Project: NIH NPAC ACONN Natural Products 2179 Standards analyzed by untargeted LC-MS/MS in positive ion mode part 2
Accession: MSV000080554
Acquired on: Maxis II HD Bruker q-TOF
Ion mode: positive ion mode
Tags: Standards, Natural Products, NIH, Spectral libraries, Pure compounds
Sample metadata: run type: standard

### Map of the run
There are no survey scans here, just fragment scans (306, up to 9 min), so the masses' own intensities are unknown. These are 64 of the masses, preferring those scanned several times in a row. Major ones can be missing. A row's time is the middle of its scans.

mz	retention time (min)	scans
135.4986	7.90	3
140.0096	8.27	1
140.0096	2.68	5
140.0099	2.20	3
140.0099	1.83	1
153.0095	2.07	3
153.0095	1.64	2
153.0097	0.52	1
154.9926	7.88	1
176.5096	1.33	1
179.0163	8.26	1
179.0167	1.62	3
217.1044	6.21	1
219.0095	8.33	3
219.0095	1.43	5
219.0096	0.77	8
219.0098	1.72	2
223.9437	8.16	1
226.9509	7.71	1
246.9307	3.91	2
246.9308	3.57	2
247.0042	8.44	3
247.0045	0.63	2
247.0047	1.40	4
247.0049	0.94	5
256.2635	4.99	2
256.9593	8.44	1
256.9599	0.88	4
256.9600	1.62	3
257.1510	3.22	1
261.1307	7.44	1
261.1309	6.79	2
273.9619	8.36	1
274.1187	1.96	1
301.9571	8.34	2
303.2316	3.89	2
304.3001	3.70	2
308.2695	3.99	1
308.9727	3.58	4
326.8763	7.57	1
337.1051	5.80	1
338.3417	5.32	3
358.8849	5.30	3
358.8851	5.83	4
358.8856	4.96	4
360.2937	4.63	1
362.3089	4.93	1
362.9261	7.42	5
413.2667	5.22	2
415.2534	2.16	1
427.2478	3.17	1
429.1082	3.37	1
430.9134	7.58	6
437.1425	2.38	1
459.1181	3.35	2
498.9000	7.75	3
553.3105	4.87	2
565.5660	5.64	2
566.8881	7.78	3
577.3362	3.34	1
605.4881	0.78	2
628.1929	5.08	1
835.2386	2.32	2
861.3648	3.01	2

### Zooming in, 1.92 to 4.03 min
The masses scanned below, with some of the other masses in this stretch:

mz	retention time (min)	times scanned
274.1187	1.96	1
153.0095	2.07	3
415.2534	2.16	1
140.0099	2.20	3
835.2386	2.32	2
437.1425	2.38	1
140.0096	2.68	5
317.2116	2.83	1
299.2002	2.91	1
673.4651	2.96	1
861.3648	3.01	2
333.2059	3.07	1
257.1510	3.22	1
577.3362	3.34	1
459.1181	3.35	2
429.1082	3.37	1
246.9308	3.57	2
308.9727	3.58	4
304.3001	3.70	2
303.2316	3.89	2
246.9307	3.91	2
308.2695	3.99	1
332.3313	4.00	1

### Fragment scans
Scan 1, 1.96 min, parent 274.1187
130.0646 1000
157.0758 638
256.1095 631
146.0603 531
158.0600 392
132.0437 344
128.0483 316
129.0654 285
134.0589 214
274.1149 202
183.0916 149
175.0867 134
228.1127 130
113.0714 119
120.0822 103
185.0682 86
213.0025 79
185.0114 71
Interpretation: Assigned product ions: 256.1095 C14H14N3O2+, 157.0758 C10H9N2+, 146.0603 C9H8NO+, 130.0646 C9H8N+. Ion C14H16N3O3+, likely [M+H]+ of C14H15N3O3; structure open. Estimated probability 0.94.
Possible structures for C14H15N3O3 [M+H]+ (probability): CC1NC(=O)C2CC3(O)c4ccccc4NC3N2C1=O 0.32; not listed 0.68

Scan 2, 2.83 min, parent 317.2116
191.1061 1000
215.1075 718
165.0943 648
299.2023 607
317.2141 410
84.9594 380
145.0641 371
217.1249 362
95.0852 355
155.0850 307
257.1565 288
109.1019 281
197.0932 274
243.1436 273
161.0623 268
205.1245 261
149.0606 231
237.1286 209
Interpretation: Fragment formulas: 299.2023 C20H27O2+, 215.1075 C14H15O2+, 191.1061 C12H15O2+. Composition C20H29O3+; not identified further. Estimated probability 0.99.
Possible structures for C20H30O4 [M+H-H2O]+ (probability): CC1(C(=O)O)CCCC2(C)C3=CCC4CC3(CCC12)CC4(O)CO 0.14; not listed 0.86

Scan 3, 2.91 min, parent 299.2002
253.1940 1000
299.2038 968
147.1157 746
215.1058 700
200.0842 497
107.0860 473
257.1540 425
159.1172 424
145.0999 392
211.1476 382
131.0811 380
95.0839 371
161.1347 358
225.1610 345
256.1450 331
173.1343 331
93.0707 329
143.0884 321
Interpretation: Fragment formulas: 253.1940 C19H25+, 215.1058 C14H15O2+, 147.1157 C11H15+, 107.0860 C8H11+. Composition C20H27O2+; not identified further. Estimated probability 0.96.

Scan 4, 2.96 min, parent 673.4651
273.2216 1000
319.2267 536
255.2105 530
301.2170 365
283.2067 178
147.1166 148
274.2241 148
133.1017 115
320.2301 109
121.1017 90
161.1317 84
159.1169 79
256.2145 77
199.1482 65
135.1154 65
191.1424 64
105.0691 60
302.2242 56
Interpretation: Assigned ions: 319.2267 C20H31O3+, 301.2170 C20H29O2+, 273.2216 C19H29O+, 255.2105 C19H27+. Composition C40H65O8+; not identified further. Estimated probability 0.91.

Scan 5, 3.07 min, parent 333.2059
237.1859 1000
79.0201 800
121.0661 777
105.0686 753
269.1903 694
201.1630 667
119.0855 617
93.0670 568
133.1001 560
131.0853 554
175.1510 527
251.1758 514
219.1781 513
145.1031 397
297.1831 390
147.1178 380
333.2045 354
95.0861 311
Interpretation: Fragments: 269.1903 C19H25O+, 237.1859 C15H25O2+, 121.0661 C8H9O+, 105.0686 C8H9+. Composition C20H29O4+; not identified further. Estimated probability 0.99.

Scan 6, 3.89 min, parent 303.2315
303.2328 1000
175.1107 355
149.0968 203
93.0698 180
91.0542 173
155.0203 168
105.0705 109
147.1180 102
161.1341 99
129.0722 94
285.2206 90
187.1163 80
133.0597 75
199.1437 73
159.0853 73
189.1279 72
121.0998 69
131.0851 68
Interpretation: Assigned product ions: 175.1107 C12H15O+, 149.0968 C10H13O+, 93.0698 C7H9+. Composition C20H31O2+; not identified further. Estimated probability 1.00.
Possible structures for C20H30O2 [M+H]+ (probability): Stenbolone, CC1=CC2(C)C(CCC3C2CCC2(C)C(O)CCC32)CC1=O 0.07; C=CC1(C)CCC2=C(C1)C(=O)CC1C2(C)CCC(O)C1(C)C 0.03; not listed 0.90

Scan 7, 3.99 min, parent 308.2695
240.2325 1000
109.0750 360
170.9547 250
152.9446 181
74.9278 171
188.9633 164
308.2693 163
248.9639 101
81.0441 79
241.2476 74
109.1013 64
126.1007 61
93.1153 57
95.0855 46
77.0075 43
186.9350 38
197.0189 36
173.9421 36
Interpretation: Assigned product ions: 240.2325 C15H30NO+, 109.1013 C8H13+, 109.0750 C6H9N2+, 95.0855 C7H11+, 81.0441 C4H5N2+. Ion C18H34N3O+, likely [M+H]+ of C18H33N3O; structure open. Estimated probability 0.96. Class: Fatty Acyls.
Possible structures for C18H33N3O [M+H]+ (probability): N-(3-imidazol-1-ylpropyl)dodecanamide, CCCCCCCCCCCC(=O)NCCCn1ccnc1 0.14; CCCCCCCCCCCC(=O)NCCCn1cccn1 (in silico) 0.12; not listed 0.74

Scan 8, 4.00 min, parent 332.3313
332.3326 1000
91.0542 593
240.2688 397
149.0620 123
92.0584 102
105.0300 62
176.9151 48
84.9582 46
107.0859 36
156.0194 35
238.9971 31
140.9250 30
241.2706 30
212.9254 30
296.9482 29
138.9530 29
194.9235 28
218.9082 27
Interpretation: Fragment formulas: 240.2688 C16H34N+, 107.0859 C8H11+, 91.0542 C7H7+. Composition C23H42N+; not identified further. Estimated probability 1.00.

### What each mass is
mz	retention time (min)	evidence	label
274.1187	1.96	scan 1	probably C14H15N3O3 [M+H]+
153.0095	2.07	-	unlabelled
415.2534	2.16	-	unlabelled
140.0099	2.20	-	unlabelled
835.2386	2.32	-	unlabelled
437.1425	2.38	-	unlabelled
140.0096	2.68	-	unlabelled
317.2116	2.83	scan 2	C20H29O3+
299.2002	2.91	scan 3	C20H27O2+
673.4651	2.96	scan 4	C40H65O8+
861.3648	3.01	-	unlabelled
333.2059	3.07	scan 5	C20H29O4+
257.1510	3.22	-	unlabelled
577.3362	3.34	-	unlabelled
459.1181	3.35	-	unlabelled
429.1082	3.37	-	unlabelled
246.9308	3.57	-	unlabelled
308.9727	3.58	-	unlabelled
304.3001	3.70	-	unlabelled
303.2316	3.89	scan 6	C20H31O2+
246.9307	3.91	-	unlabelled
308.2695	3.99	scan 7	probably C18H33N3O [M+H]+
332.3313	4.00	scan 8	C23H42N+